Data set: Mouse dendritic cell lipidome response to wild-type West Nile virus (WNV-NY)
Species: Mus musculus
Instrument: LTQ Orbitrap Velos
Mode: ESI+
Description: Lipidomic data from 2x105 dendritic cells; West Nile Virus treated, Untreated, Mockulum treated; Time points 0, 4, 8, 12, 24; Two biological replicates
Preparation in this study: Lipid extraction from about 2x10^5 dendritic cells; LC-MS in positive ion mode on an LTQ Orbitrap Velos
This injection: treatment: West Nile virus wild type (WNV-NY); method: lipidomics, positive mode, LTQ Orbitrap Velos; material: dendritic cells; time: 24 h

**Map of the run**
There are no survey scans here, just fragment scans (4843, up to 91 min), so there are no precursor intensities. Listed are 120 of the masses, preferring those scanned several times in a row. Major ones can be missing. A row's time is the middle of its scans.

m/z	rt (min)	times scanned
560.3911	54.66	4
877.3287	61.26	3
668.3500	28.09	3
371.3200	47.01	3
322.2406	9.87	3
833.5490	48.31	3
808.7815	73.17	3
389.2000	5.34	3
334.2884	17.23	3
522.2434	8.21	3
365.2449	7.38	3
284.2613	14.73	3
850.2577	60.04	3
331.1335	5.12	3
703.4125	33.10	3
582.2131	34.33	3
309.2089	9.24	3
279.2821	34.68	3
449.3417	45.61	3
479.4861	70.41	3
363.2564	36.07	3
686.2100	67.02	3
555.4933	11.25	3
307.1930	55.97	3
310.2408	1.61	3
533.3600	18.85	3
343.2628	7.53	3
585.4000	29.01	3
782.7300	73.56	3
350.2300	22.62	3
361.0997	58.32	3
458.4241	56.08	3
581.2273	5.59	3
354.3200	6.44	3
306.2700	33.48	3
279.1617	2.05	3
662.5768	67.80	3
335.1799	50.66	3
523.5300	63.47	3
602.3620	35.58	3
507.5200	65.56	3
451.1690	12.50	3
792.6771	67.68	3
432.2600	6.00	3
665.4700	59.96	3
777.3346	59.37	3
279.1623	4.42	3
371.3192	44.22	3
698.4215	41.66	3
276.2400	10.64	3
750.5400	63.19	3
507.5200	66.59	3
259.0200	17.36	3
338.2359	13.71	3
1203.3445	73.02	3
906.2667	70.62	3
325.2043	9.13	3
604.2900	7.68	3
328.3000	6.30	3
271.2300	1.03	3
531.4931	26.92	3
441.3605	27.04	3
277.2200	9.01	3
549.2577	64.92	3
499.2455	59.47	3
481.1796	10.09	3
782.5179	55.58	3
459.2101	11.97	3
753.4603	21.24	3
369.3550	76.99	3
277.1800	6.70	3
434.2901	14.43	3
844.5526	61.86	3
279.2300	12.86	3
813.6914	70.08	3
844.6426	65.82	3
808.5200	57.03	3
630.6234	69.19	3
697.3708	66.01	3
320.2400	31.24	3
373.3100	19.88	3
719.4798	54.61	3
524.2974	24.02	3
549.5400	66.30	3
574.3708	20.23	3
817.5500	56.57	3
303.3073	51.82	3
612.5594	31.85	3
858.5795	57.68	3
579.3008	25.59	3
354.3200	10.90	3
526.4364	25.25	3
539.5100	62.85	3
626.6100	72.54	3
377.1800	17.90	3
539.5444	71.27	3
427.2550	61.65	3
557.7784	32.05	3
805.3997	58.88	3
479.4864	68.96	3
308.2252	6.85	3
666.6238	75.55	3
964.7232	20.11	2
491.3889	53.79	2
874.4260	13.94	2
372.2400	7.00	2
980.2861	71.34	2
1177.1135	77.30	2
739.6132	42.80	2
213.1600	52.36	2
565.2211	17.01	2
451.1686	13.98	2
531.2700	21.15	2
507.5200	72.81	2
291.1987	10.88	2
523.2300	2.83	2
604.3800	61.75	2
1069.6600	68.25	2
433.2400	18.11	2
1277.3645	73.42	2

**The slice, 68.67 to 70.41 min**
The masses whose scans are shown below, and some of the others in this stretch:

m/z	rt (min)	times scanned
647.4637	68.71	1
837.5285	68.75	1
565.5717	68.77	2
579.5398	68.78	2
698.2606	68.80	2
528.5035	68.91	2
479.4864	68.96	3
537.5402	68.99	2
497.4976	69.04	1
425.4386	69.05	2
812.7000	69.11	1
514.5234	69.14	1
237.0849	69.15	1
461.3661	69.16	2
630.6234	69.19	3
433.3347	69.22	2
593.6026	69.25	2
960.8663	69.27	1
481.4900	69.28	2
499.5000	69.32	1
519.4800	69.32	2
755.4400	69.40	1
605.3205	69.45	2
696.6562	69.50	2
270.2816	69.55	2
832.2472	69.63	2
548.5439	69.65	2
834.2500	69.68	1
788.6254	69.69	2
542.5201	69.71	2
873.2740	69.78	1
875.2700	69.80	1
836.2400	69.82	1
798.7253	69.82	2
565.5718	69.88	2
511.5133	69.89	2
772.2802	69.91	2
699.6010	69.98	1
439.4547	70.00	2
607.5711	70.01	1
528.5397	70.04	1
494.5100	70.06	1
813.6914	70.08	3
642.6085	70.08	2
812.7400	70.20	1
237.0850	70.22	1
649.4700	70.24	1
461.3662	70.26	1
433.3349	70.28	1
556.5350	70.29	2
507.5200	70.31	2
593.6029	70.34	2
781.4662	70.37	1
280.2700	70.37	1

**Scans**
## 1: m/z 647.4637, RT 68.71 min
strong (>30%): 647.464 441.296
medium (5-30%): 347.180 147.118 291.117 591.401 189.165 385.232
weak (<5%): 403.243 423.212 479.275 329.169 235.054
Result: Tentatively Irgafos 168, CC(C)(C)c1ccc(OP(Oc2ccc(C(C)(C)C)cc2C(C)(C)C)Oc2ccc(C(C)(C)C)cc2C(C)(C)C)c(C(C)(C)C)c1 or a related isomer (C42H63O3P, [M+H]+). Estimated probability 0.61. Class: Benzene and substituted derivatives.
Peak formulas, by exact mass:
- 647.464 = C42H64O3P+ (precursor)
- 591.401 = C38H56O3P+ (C4H8 lost)
- 479.275 = C30H40O3P+
- 423.212 = C26H32O3P+
- 403.243 = C24H36O3P+
- 347.180 = C20H28O3P+
- 291.117 = C16H20O3P+
- 235.054 = C12H12O3P+
- 189.165 = C14H21+
- 147.118 = C11H15+
Possible structures for C42H63O3P [M+H]+ (probability):
- 32% Irgafos 168, CC(C)(C)c1ccc(OP(Oc2ccc(C(C)(C)C)cc2C(C)(C)C)Oc2ccc(C(C)(C)C)cc2C(C)(C)C)c(C(C)(C)C)c1
- 4% tris(3,5-ditert-butylphenyl) phosphite, CC(C)(C)c1cc(OP(Oc2cc(C(C)(C)C)cc(C(C)(C)C)c2)Oc2cc(C(C)(C)C)cc(C(C)(C)C)c2)cc(C(C)(C)C)c1
- 64% something else

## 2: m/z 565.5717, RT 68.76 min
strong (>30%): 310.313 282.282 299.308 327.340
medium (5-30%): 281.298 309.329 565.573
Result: [M+H]+ of C36H72N2O2; probably N-[2-(hexadecanoylamino)ethyl]octadecanamide, CCCCCCCCCCCCCCCCCC(=O)NCCNC(=O)CCCCCCCCCCCCCCC or a near isomer. Estimated probability 0.73. Class: Fatty Acyls.
Peak formulas, by exact mass:
- 565.573 = C36H73N2O2+ (precursor)
- 327.340 = C20H43N2O+
- 310.313 = C20H40NO+
- 309.329 = C20H41N2+
- 299.308 = C18H39N2O+
- 282.282 = C18H36NO+
- 281.298 = C18H37N2+

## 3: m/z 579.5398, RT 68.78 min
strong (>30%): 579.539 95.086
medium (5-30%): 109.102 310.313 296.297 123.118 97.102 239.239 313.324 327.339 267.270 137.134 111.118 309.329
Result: Tentative composition C37H71O4+.
Peak formulas, by exact mass:
- 579.539 = C37H71O4+ (precursor)
- 267.270 = C18H35O+
- 239.239 = C16H31O+
- 137.134 = C10H17+
- 123.118 = C9H15+
- 111.118 = C8H15+
- 109.102 = C8H13+
- 97.102 = C7H13+
- 95.086 = C7H11+

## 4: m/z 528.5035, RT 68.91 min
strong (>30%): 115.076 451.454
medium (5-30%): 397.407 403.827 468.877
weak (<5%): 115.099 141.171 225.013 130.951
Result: Tentative composition C32H66NO4+. Estimated probability 0.77.
Peak formulas, by exact mass:
- 451.454 = C30H59O2+ (C2H7NO2 lost)
- 397.407 = C26H53O2+
- 115.076 = C6H11O2+

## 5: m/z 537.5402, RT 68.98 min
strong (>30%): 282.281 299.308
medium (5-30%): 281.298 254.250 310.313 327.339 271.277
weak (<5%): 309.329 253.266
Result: C34H69N2O2+; most likely C34H68N2O2 as [M+H]+. No structure assigned. Estimated probability 0.99. Class: Fatty Acyls.
Peak formulas, by exact mass:
- 327.339 = C20H43N2O+
- 310.313 = C20H40NO+
- 309.329 = C20H41N2+
- 299.308 = C18H39N2O+
- 282.281 = C18H36NO+
- 281.298 = C18H37N2+
- 271.277 = C16H35N2O+
- 254.250 = C16H32NO+
- 253.266 = C16H33N2+

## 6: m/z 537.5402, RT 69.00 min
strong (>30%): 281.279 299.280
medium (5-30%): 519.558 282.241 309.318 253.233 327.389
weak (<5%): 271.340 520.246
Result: Ion formula C34H69N2O2+; adduct and structure open. A better scan would help confirm this. Some main peaks are unassigned, so the spectrum may be mixed.

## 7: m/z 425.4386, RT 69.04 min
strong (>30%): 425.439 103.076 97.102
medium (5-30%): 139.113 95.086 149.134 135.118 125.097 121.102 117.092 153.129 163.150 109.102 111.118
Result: Tentatively methyl heptacosanoate, CCCCCCCCCCCCCCCCCCCCCCCCCCC(=O)OC or a related isomer (C28H56O2, [M+H]+). Estimated probability 0.50.
Peak formulas, by exact mass:
- 425.439 = C28H57O2+ (precursor)
- 163.150 = C12H19+
- 153.129 = C10H17O+
- 149.134 = C11H17+
- 139.113 = C9H15O+
- 135.118 = C10H15+
- 125.097 = C8H13O+
- 121.102 = C9H13+
- 117.092 = C6H13O2+
- 111.118 = C8H15+
- 109.102 = C8H13+
- 103.076 = C5H11O2+
- 97.102 = C7H13+
- 95.086 = C7H11+
Possible structures for C28H56O2 [M+H]+ (probability):
- 21% methyl heptacosanoate, CCCCCCCCCCCCCCCCCCCCCCCCCCC(=O)OC
- 4% ethyl hexacosanoate, CCCCCCCCCCCCCCCCCCCCCCCCCC(=O)OCC
- 3% octacosanoate, CCCCCCCCCCCCCCCCCCCCCCCCCCCC(=O)O
- 72% something else

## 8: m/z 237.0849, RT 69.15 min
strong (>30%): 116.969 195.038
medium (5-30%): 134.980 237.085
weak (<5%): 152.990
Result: Reads as calcium adduct ion (CaC8H21O3S+). Estimated probability 0.93.

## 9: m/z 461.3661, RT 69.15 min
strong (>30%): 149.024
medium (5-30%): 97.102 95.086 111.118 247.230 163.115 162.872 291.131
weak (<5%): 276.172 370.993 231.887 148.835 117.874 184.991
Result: Tentative composition C29H49O4+. Estimated probability 0.82. Class: Benzene and substituted derivatives.
Peak formulas, by exact mass:
- 149.024 = C8H5O3+
- 111.118 = C8H15+
- 97.102 = C7H13+
- 95.086 = C7H11+
Possible structures for C29H48O4 [M+H]+ (probability):
- 10% 2-henicosoxycarbonylbenzoic acid, CCCCCCCCCCCCCCCCCCCCCOC(=O)c1ccccc1C(=O)O
- 7% 1-O-decyl 2-O-undecyl benzene-1,2-dicarboxylate, CCCCCCCCCCCOC(=O)c1ccccc1C(=O)OCCCCCCCCCC
- 83% something else

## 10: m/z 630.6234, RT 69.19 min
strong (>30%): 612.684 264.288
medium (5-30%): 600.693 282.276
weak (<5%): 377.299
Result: Ion formula C42H80NO2+; adduct and structure open. A better scan would help confirm this. Some main peaks are unassigned, so the spectrum may be mixed.

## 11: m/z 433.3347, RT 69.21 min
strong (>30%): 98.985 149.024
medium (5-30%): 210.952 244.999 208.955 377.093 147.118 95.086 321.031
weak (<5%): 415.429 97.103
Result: Tentative composition C27H45O4+.

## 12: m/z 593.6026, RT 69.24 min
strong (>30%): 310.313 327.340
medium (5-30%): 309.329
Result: [M+H]+ of C38H76N2O2; probably CCCCCCCCCCCCCCCCCC(=O)NCCNC(=O)CCCCCCCCCCCCCCCCC or a near isomer. Estimated probability 0.75. Class: Fatty Acyls.
Peak formulas, by exact mass:
- 327.340 = C20H43N2O+
- 310.313 = C20H40NO+
- 309.329 = C20H41N2+

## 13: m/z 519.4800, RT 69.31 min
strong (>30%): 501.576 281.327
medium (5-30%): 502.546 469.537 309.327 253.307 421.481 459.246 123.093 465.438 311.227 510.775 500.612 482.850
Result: Tentative composition C32H64NaO3+. Another ion of the same compound would help confirm this.

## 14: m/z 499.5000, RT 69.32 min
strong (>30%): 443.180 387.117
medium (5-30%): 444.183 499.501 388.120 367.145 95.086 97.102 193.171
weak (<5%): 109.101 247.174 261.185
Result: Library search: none. No formula scored well. Small ions: 97.102 C7H13+, 95.086 C7H11+.

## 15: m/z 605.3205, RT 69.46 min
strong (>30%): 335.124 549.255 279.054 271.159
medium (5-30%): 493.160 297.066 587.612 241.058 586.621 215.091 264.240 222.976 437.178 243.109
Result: Ion formula C33H51O6P2+; adduct and structure open. A better scan would help confirm this.

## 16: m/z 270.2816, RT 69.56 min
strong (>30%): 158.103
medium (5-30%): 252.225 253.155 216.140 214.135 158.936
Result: Tentative composition C17H36NO+. Some main peaks are unassigned, so the spectrum may be mixed.

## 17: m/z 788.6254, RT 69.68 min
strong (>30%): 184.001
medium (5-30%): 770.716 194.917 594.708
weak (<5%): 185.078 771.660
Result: Tentative composition C44H87NO8P+. A better scan would help confirm this.

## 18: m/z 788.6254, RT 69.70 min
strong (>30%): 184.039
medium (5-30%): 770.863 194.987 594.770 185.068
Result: A weak lead: PC 36:1, C44H86NO8P, [M+H]+. Estimated probability 0.69.
Peak formulas, by exact mass:
- 184.039 = C4H11NO5P+

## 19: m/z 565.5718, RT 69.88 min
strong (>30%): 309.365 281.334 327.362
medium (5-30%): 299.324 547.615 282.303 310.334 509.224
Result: Ion formula C36H73N2O2+; adduct and structure open. A better scan would help confirm this. Some main peaks are unassigned, so the spectrum may be mixed.

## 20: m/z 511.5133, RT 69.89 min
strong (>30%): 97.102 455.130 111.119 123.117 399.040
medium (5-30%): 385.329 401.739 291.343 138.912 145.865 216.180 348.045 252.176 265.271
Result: Tentative composition C33H67O3+.

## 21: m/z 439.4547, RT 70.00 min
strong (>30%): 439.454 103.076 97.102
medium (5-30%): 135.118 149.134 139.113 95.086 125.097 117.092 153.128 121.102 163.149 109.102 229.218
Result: Ion formula C29H59O2+; adduct and structure open. Estimated probability 0.95. Class: Fatty Acyls.
Peak formulas, by exact mass:
- 439.454 = C29H59O2+ (precursor)
- 229.218 = C14H29O2+
- 163.149 = C12H19+
- 153.128 = C10H17O+
- 149.134 = C11H17+
- 139.113 = C9H15O+
- 135.118 = C10H15+
- 125.097 = C8H13O+
- 121.102 = C9H13+
- 117.092 = C6H13O2+
- 109.102 = C8H13+
- 103.076 = C5H11O2+
- 97.102 = C7H13+
- 95.086 = C7H11+

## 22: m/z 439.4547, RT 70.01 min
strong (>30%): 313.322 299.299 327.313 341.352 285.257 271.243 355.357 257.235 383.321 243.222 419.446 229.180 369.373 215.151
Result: Ion formula C29H59O2+; adduct and structure open. A better scan would help confirm this. Some main peaks are unassigned, so the spectrum may be mixed.

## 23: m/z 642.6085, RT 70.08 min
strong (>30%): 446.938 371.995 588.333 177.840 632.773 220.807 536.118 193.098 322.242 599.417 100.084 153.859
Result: Tentative composition C39H80NO5+. Some main peaks are unassigned, so the spectrum may be mixed.

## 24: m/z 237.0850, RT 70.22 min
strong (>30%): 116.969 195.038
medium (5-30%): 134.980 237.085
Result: Reads as calcium adduct ion (CaC8H21O3S+). Estimated probability 0.93.

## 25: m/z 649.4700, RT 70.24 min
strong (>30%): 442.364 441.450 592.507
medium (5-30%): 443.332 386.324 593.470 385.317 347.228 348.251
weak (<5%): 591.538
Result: Tentative composition C42H64O3P+. What was isolated is the M+2 isotope of that ion. Estimated probability 0.51.

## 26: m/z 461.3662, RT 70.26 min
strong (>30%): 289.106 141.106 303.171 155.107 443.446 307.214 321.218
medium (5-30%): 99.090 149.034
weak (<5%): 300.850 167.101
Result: Tentative composition C29H49O4+. A better scan would help confirm this. Some main peaks are unassigned, so the spectrum may be mixed.

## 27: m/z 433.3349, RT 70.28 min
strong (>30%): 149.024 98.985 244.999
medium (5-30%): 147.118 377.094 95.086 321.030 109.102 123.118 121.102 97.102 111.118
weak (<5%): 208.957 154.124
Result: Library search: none. No formula scored well. Small ions: 147.118 C11H15+, 123.118 C9H15+, 121.102 C9H13+, 111.118 C8H15+, 109.102 C8H13+, 97.102 C7H13+, 95.086 C7H11+.

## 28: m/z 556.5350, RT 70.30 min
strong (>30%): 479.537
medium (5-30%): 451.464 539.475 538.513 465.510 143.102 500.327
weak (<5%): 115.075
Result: Tentative composition C34H70NO4+. A better scan would help confirm this. Some main peaks are unassigned, so the spectrum may be mixed.

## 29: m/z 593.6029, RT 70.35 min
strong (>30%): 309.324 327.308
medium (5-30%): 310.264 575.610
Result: Tentative composition C38H77N2O2+. A better scan would help confirm this.

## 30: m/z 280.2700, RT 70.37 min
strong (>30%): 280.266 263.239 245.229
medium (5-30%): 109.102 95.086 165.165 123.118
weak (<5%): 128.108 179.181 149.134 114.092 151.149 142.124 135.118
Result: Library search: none. No formula scored well.

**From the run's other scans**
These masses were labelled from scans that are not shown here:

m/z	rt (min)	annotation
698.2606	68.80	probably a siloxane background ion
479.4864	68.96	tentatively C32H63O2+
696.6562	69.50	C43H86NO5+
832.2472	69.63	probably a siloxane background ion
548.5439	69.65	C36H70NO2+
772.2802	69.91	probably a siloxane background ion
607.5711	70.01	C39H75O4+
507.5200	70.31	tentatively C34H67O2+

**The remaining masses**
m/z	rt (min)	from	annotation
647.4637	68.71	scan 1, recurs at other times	tentatively Irgafos 168 or an isomer, C42H63O3P [M+H]+, usually a lab contaminant (perhaps background, or a peak's tail)
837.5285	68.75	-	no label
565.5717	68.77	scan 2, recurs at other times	likely N-[2-(hexadecanoylamino)ethyl]octadecanamide or an isomer, C36H72N2O2 [M+H]+, usually a lab contaminant (perhaps background, or a peak's tail)
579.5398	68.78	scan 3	tentatively C37H71O4+
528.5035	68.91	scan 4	tentatively C32H66NO4+
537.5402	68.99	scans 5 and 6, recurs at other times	probably C34H68N2O2 [M+H]+ (perhaps background, or a peak's tail)
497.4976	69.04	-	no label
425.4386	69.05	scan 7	tentatively methyl heptacosanoate or an isomer, C28H56O2 [M+H]+
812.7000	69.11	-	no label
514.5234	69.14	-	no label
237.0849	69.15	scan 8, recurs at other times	probably a calcium adduct ion (perhaps background, or a peak's tail)
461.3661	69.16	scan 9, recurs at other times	tentatively C29H49O4+ (perhaps background, or a peak's tail)
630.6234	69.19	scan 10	probably C42H80NO2+ (the spectrum may be mixed)
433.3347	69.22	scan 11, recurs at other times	tentatively C27H45O4+ (perhaps background, or a peak's tail)
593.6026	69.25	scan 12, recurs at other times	likely CCCCCCCCCCCCCCCCCC(=O)NCCNC(=O)CCCCCCCCCCCCCCCCC or an isomer, C38H76N2O2 [M+H]+, usually a lab contaminant (perhaps background, or a peak's tail)
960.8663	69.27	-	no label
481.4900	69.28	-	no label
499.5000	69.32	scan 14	no label
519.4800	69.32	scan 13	tentatively C32H64NaO3+
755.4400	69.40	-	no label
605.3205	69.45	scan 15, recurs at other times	probably C33H51O6P2+ (perhaps background, or a peak's tail)
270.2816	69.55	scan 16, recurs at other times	tentatively C17H36NO+ (the spectrum may be mixed) (perhaps background, or a peak's tail)
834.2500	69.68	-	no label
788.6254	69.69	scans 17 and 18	tentatively PC 36:1, C44H86NO8P [M+H]+
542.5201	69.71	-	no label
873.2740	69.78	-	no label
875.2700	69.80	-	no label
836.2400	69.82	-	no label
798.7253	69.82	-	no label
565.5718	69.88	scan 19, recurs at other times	probably C36H73N2O2+ (the spectrum may be mixed) (perhaps background, or a peak's tail)
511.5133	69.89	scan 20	tentatively C33H67O3+
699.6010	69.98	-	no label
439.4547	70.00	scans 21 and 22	C29H59O2+
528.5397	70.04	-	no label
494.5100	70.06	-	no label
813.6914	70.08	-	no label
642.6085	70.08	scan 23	tentatively C39H80NO5+ (the spectrum may be mixed)
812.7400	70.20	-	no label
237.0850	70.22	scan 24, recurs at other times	probably a calcium adduct ion (perhaps background, or a peak's tail)
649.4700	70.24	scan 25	perhaps an isotope peak of C42H64O3P+
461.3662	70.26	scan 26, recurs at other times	tentatively C29H49O4+ (the spectrum may be mixed) (perhaps background, or a peak's tail)
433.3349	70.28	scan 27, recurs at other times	no label (perhaps background, or a peak's tail)
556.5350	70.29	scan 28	tentatively C34H70NO4+ (the spectrum may be mixed)
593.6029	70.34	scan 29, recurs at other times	tentatively C38H77N2O2+ (perhaps background, or a peak's tail)
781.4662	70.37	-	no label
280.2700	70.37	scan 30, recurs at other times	no label (perhaps background, or a peak's tail)